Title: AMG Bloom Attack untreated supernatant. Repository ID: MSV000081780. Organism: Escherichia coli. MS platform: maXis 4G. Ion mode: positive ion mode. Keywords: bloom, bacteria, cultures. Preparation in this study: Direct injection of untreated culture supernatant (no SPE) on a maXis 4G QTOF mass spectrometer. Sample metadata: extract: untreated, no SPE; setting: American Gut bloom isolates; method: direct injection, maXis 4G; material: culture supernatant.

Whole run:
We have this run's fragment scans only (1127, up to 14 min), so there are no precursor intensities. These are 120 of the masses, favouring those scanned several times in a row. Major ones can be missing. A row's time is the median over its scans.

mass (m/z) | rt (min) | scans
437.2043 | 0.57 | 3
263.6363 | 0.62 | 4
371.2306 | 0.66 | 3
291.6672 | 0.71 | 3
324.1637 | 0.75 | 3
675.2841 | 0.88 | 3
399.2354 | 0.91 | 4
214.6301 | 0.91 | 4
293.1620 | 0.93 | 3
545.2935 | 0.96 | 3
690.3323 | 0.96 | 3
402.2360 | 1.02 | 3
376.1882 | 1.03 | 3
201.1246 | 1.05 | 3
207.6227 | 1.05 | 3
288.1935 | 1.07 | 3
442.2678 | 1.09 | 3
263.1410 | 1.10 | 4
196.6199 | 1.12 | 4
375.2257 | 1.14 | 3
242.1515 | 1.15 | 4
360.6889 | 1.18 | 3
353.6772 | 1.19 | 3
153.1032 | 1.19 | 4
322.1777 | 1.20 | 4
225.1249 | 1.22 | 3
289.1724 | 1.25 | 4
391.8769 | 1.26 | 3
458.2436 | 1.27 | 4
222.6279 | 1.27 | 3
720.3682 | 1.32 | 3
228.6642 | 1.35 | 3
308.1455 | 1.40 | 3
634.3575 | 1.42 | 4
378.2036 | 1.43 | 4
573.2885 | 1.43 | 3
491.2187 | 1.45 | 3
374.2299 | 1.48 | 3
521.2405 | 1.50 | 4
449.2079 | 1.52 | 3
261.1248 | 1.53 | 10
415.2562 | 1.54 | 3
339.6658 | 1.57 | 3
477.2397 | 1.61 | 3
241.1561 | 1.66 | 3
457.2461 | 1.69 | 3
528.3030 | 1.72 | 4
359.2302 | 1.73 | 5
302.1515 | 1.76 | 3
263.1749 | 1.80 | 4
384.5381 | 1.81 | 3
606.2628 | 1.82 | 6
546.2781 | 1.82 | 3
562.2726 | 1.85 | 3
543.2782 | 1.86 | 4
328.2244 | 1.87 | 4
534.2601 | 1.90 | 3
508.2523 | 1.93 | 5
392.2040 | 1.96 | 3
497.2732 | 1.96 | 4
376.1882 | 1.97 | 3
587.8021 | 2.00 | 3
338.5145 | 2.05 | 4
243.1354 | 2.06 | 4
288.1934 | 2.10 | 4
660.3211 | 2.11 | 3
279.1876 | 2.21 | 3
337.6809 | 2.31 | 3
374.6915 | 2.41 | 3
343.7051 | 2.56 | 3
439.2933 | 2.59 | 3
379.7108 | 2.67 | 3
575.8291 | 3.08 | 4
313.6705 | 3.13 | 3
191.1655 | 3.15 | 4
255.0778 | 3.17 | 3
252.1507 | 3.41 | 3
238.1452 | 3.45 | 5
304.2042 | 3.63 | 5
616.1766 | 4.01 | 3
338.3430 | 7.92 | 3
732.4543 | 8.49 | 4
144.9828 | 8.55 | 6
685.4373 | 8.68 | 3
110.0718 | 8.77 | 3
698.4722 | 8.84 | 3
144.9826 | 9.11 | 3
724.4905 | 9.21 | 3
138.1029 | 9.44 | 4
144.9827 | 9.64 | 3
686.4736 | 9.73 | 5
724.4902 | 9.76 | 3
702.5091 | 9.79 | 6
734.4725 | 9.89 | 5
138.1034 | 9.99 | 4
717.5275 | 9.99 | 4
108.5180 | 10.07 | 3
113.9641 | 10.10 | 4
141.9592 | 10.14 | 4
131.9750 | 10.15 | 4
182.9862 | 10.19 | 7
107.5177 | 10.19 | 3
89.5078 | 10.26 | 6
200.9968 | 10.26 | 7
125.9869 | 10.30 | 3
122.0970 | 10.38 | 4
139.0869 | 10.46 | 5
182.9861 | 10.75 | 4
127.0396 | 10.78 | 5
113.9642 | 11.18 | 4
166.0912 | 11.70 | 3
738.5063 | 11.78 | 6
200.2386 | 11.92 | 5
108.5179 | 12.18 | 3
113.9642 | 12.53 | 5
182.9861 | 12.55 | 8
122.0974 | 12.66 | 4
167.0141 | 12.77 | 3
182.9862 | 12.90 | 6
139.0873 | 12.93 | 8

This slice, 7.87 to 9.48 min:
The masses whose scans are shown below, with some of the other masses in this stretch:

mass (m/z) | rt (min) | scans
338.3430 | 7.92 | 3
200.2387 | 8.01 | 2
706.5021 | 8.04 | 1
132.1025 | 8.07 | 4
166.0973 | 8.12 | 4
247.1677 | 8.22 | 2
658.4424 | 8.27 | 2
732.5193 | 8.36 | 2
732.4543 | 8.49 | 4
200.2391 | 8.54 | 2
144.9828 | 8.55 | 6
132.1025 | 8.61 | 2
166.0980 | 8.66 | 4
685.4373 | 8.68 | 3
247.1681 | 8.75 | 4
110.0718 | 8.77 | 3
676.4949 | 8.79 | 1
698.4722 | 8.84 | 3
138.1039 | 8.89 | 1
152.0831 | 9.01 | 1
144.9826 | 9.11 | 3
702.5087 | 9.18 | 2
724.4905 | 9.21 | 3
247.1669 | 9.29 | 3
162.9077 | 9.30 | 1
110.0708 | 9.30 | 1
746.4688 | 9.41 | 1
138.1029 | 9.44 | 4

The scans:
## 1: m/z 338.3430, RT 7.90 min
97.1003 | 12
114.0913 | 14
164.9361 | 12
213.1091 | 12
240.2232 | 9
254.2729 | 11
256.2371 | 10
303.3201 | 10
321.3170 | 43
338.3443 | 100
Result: Best ion formula, uncertain: C22H44NO+.

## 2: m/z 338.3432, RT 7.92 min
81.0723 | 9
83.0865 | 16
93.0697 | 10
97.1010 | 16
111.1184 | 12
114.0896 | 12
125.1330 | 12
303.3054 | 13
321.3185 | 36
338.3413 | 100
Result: The ion is C22H44NO+.

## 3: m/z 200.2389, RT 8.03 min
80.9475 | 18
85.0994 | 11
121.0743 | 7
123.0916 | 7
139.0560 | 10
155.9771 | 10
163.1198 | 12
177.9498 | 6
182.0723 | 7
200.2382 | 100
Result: Best ion formula, uncertain: C13H30N+. A better scan would help confirm this.

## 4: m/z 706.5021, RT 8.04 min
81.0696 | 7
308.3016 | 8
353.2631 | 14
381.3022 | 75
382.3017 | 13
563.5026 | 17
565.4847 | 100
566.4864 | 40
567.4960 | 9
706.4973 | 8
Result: A weak lead: PE 32:1;O, C37H72NO9P, [M+H]+. Estimated probability 0.85.
Fragment ions:
  81.0696 C6H9+
  563.5026 C36H67O4+
  565.4847 C35H65O5+
  567.4960 C35H67O5+
  706.4973 C37H73NO9P+ (precursor)

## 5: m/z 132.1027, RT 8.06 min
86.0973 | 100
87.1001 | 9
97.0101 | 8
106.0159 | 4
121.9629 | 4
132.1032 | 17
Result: [M+H]+ of C6H13NO2; a weak lead is Leucine, CC(C)CC(N)C(=O)O or something close to it. Estimated probability 0.63. Class: Carboxylic acids and derivatives.
Fragment ions:
  86.0973 C5H12N+ (CH2O2 lost)
  132.1032 C6H14NO2+ (precursor)

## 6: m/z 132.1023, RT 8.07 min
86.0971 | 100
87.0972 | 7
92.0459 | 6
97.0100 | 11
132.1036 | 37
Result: [M+H]+ of C6H13NO2; a weak lead is Leucine, CC(C)CC(N)C(=O)O or something close to it. Estimated probability 0.63. Class: Carboxylic acids and derivatives.
Fragment ions:
  86.0971 C5H12N+ (CH2O2 lost)
  132.1036 C6H14NO2+ (precursor)

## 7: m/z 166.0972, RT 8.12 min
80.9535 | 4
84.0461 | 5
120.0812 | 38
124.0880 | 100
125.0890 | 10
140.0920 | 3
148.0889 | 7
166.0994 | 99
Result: Small ions: 120.0812 C8H10N+. Often a marker: 120.0812 (phenylalanine immonium); isomers are possible. Formula candidates: C8H12N3O+ 0.69. The first would be C8H11N3O as [M+H]+.

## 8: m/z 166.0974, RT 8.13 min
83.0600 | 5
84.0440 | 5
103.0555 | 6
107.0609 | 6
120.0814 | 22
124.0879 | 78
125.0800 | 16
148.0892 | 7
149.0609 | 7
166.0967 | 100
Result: C8H12N3O+; most likely C8H11N3O as [M+H]+. No structure assigned. A better scan would help confirm this. Estimated probability 0.92.
Candidates for C8H11N3O [M+H]+, with the chance of each:
  N-(2,5-dimethylpyrimidin-4-yl)acetamide, CC(=O)Nc1nc(C)ncc1C (in silico) 7%
  N-(4,6-dimethylpyrimidin-2-yl)acetamide, CC(=O)Nc1nc(C)cc(C)n1 3%
  something else 90%
Fragment ions:
  83.0600 C4H7N2+ (C4H5NO lost)
  84.0440 C4H6NO+ (C4H6N2 lost)
  107.0609 C6H7N2+ (C2H5NO lost)
  124.0879 C6H10N3+ (C2H2O lost)
  166.0967 C8H12N3O+ (precursor)

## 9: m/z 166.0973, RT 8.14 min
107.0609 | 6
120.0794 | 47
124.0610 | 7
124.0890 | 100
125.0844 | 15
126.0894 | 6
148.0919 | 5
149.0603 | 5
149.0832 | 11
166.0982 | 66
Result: The ion is C8H12N3O+. A better scan would help confirm this.

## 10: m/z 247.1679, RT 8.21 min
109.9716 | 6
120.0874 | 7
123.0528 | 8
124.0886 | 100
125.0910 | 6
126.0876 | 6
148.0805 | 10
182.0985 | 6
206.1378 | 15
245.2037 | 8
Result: Best ion formula, uncertain: C12H19N6+. A better scan would help confirm this. Much of the strong signal is not assigned to this ion.

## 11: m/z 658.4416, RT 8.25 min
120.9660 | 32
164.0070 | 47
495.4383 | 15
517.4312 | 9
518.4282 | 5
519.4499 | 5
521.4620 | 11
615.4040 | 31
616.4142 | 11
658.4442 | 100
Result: The ion is C33H66NNaO8P+.

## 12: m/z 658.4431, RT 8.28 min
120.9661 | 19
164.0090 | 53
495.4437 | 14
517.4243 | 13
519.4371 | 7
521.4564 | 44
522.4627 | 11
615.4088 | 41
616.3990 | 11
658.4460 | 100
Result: C33H66NNaO8P+; most likely C33H66NO8P as [M+Na]+. No structure assigned. Estimated probability 0.92. Class: Glycerophospholipids.
Fragment ions:
  164.0090 C2H8NNaO4P+
  495.4437 C31H59O4+
  517.4243 C31H58NaO4+
  519.4371 C31H60NaO4+
  521.4564 C31H62NaO4+
  616.3990 C30H60NNaO8P+ (C3H6 lost)
  658.4460 C33H66NNaO8P+ (precursor)

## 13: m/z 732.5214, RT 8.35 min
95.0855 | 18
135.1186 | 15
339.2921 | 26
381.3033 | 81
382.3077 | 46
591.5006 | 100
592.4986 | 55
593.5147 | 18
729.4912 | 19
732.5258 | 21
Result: C39H75NO9P+; most likely C39H74NO9P as [M+H]+. No structure assigned. Estimated probability 0.75. Class: Glycerophospholipids.
Fragment ions:
  95.0855 C7H11+
  339.2921 C24H37N+•
  381.3033 C26H39NO+•
  382.3077 C19H45NO4P+
  591.5006 C37H67O5+
  592.4986 C37H69O3P+•
  593.5147 C37H69O5+
  732.5258 C39H75NO9P+ (precursor)

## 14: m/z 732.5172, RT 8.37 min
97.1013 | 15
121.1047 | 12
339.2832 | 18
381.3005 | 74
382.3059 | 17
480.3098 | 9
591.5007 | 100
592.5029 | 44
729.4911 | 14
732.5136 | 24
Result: Best ion formula, uncertain: C39H75NO9P+. Estimated probability 0.75. Class: Glycerophospholipids.
Fragment ions:
  97.1013 C7H13+
  381.3005 C23H41O4+
  480.3098 C23H47NO7P+
  591.5007 C37H67O5+
  732.5136 C39H75NO9P+ (precursor)

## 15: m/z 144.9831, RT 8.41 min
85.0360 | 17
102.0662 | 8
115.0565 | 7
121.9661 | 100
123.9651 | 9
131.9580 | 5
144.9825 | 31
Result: Reads as inorganic or metal-containing ion. Estimated probability 0.80.

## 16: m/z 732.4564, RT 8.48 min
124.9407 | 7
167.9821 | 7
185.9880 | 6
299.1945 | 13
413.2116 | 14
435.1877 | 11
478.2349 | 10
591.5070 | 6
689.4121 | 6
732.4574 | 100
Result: No confident match or formula.

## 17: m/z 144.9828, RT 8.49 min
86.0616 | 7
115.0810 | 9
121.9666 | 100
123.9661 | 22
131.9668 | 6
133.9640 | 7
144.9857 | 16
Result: Reads as inorganic or metal-containing ion. Estimated probability 0.80.

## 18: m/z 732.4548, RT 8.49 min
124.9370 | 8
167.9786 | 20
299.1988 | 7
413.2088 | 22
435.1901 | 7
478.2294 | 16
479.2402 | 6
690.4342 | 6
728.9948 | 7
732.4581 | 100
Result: Unassigned.

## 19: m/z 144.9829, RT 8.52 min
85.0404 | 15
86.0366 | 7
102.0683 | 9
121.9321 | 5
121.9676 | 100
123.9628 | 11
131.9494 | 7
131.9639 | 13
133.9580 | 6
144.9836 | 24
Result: Reads as inorganic or metal-containing ion. Estimated probability 0.80.

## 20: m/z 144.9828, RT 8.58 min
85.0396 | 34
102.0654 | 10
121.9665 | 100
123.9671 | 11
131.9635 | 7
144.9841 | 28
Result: Reads as inorganic or metal-containing ion. Estimated probability 0.80.

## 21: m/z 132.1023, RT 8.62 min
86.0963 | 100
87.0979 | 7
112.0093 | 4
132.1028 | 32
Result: [M+H]+ of C6H13NO2; a weak lead is Leucine, CC(C)CC(N)C(=O)O or something close to it. Estimated probability 0.63. Class: Carboxylic acids and derivatives.
Fragment ions:
  86.0963 C5H12N+ (CH2O2 lost)
  132.1028 C6H14NO2+ (precursor)

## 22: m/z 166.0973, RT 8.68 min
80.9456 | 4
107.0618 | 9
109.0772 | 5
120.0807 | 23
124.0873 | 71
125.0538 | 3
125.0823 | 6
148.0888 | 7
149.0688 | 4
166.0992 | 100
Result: Losses from the precursor: C2H2O to 124.0873. Small ions: 120.0807 C8H10N+. Often a marker: 120.0807 (phenylalanine immonium); isomers are possible. Formula candidates: C8H12N3O+ 0.83. The first would be C8H11N3O as [M+H]+.

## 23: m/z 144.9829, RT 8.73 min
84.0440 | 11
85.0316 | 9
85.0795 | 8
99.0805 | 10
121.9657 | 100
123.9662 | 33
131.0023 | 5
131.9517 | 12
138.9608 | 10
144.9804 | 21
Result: Best ion formula, uncertain: C2H7ClO3P+. A better scan would help confirm this. Much of the strong signal is not assigned to this ion.

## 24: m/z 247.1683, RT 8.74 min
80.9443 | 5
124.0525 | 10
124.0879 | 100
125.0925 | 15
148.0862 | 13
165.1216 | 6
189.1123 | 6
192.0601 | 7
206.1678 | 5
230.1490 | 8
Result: Best ion formula, uncertain: C12H19N6+. A better scan would help confirm this. Estimated probability 0.90.
Fragment ions:
  124.0879 C6H10N3+
  148.0862 C8H10N3+ (C4H9N3 lost)

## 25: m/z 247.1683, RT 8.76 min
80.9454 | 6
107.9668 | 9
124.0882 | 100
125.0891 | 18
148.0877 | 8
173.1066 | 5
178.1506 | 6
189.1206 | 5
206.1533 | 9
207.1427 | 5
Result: Best ion formula, uncertain: C12H19N6+. A better scan would help confirm this.

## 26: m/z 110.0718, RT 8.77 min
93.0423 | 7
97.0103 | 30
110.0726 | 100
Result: The ion is C5H8N3+. A better scan would help confirm this.

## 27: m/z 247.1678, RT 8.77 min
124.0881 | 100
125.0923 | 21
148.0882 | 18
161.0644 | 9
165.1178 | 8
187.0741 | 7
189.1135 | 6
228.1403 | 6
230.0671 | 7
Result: Best ion formula, uncertain: C12H19N6+. A better scan would help confirm this. Estimated probability 0.90.
Fragment ions:
  124.0881 C6H10N3+
  189.1135 C10H13N4+ (C2H6N2 lost)

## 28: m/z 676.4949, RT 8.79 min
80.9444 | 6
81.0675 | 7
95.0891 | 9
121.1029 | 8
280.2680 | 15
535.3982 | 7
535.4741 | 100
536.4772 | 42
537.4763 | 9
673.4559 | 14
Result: Fragments are those of a phosphatidylethanolamine. Mass fits PE 31:1, C36H70NO8P, as [M+H]+. Only the total of carbons and double bonds is known.
Fragment ions:
  535.4741 C34H63O4+

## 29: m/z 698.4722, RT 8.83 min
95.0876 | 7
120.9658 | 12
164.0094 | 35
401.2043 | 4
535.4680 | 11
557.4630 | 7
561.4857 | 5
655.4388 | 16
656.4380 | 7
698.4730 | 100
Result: Comes out with scan 28, and the two masses fit one molecule, C36H70NO8P, as [M+H]+ there and [M+Na]+ here. So this ion is probably C36H70NNaO8P+.

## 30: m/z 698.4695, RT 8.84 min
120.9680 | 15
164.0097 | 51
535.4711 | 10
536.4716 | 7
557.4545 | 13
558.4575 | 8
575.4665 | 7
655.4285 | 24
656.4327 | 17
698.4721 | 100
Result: Appears at about the same time as scan 28, and together they fit one molecule, C36H70NO8P, as [M+H]+ there and [M+Na]+ here. That would make the ion C36H70NNaO8P+.
Fragment ions:
  120.9680 C2H2O4P+
  557.4545 C34H62NaO4+
  575.4665 C34H64NaO5+
  655.4285 C34H65NaO8P+ (C2H5N lost)
  698.4721 C36H70NNaO8P+ (precursor)

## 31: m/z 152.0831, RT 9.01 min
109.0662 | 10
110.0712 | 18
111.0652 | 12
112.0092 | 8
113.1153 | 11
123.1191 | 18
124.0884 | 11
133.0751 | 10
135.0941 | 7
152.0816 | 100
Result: Best ion formula, uncertain: C7H10N3O+. A better scan would help confirm this.

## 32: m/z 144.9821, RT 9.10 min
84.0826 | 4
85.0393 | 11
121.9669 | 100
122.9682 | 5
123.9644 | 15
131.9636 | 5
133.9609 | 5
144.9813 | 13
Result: Reads as inorganic or metal-containing ion. Estimated probability 0.80.

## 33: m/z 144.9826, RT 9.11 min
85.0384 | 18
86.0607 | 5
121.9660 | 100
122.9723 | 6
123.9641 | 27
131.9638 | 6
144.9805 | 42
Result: Reads as inorganic or metal-containing ion. Estimated probability 0.80.

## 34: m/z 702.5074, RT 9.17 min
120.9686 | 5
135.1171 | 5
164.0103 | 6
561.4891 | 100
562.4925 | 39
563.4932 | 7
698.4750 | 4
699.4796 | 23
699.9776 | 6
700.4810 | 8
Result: PE 33:2, C38H72NO8P, [M+H]+; phosphatidylethanolamine by its class-specific fragments.
Fragment ions:
  120.9686 C2H2O4P+
  135.1171 C10H15+
  164.0103 C4H7NO4P+
  561.4891 C36H65O4+

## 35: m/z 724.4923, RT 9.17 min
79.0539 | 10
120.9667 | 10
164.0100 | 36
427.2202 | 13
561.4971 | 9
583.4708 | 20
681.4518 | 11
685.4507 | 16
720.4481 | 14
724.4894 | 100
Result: Comes out with scan 34, and the two masses fit one molecule, C38H72NO8P, as [M+H]+ there and [M+Na]+ here. That would make the ion C38H72NNaO8P+.

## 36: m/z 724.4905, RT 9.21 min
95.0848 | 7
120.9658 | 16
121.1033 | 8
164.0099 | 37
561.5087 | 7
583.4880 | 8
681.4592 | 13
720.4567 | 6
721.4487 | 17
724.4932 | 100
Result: Elutes with scan 34, and together they fit one molecule, C38H72NO8P, as [M+H]+ there and [M+Na]+ here. That would make the ion C38H72NNaO8P+.

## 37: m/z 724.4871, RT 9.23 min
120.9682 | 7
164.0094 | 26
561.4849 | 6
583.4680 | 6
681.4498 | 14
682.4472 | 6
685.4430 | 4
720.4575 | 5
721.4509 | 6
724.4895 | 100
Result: Appears at about the same time as scan 34, and together they fit one molecule, C38H72NO8P, as [M+H]+ there and [M+Na]+ here. That would make the ion C38H72NNaO8P+.
Fragment ions:
  120.9682 C2H2O4P+
  164.0094 C2H8NNaO4P+
  583.4680 C36H64NaO4+
  681.4498 C36H67NaO8P+ (C2H5N lost)
  724.4895 C38H72NNaO8P+ (precursor)

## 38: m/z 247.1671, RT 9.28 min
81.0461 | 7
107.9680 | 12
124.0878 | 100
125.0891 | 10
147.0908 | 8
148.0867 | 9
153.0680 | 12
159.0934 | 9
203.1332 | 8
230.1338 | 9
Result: The ion is C12H19N6+. Estimated probability 0.94.
Fragment ions:
  124.0878 C6H10N3+
  147.0908 C9H11N2+
  148.0867 C8H10N3+ (C4H9N3 lost)

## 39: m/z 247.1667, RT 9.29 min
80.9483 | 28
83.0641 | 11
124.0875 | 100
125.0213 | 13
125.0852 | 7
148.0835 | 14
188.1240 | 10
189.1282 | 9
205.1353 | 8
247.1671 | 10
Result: Best ion formula, uncertain: C12H19N6+. Estimated probability 0.76.
Fragment ions:
  124.0875 C6H10N3+
  247.1671 C12H19N6+ (precursor)

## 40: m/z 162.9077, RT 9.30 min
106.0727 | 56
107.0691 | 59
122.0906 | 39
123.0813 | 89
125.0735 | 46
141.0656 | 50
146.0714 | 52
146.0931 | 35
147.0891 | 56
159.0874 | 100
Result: Unknown.

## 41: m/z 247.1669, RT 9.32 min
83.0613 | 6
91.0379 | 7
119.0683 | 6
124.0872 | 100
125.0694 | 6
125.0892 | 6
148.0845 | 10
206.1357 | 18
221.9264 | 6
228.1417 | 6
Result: Best ion formula, uncertain: C12H19N6+. A better scan would help confirm this. Estimated probability 0.90.
Fragment ions:
  83.0613 C4H7N2+
  124.0872 C6H10N3+

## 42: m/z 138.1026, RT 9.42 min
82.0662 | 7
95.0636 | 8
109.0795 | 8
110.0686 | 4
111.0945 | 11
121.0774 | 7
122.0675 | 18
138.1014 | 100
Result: C7H12N3+; most likely C7H11N3 as [M+H]+. No structure assigned.

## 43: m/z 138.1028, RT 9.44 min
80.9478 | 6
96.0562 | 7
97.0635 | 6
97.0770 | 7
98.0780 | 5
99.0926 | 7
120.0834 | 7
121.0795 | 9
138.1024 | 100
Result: The ion is C7H12N3+. Estimated probability 1.00.
Fragment ions:
  96.0562 C4H6N3+ (C3H6 lost)
  97.0770 C5H9N2+ (C2H3N lost)
  99.0926 C5H11N2+ (C2HN lost)
  138.1024 C7H12N3+ (precursor)

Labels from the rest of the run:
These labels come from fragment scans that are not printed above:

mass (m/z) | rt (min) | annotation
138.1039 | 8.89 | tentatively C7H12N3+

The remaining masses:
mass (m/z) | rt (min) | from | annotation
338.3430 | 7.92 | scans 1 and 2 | tentatively C22H44NO+
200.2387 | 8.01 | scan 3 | tentatively C13H30N+
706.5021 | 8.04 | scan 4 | tentatively PE 32:1;O, C37H72NO9P [M+H]+
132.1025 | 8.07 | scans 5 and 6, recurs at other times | tentatively Leucine or an isomer, C6H13NO2 [M+H]+ (perhaps background, or a peak's tail)
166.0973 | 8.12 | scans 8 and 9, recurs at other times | probably C8H11N3O [M+H]+ (perhaps background, or a peak's tail)
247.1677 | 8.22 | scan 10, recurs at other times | tentatively C12H19N6+ (the spectrum may be mixed) (perhaps background, or a peak's tail)
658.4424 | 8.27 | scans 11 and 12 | probably C33H66NO8P [M+Na]+
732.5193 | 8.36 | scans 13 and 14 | probably C39H74NO9P [M+H]+
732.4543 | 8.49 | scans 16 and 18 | unassigned
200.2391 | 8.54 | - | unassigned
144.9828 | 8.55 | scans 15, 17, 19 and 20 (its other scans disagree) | probably an inorganic or metal-containing ion
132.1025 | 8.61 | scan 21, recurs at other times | tentatively Leucine or an isomer, C6H13NO2 [M+H]+ (perhaps background, or a peak's tail)
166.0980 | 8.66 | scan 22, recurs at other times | unassigned (perhaps background, or a peak's tail)
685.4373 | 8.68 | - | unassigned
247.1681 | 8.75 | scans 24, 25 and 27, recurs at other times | tentatively C12H19N6+ (perhaps background, or a peak's tail)
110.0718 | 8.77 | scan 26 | probably C5H8N3+
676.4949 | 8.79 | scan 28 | PE 31:1, C36H70NO8P [M+H]+
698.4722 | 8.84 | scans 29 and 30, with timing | probably [M+Na]+ of the molecule that gives 676.4949 (PE 31:1)
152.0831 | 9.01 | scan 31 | tentatively C7H10N3O+
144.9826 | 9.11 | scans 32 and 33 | probably an inorganic or metal-containing ion
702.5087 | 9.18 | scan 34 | PE 33:2, C38H72NO8P [M+H]+
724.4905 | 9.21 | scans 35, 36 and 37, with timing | probably [M+Na]+ of the molecule that gives 702.5087 (PE 33:2)
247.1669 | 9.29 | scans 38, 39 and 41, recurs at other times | C12H19N6+ (perhaps background, or a peak's tail)
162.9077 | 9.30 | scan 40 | unassigned
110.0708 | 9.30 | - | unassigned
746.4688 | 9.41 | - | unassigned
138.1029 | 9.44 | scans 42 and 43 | probably C7H11N3 [M+H]+

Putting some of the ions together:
- At 8.79 min, 2 masses probably come from one molecule, PE 31:1 (C36H70NO8P): 676.4949 [M+H]+ and 698.4722 [M+Na]+.
- At 9.18 min, 2 masses probably come from one molecule, PE 33:2 (C38H72NO8P): 702.5087 [M+H]+ and 724.4905 [M+Na]+.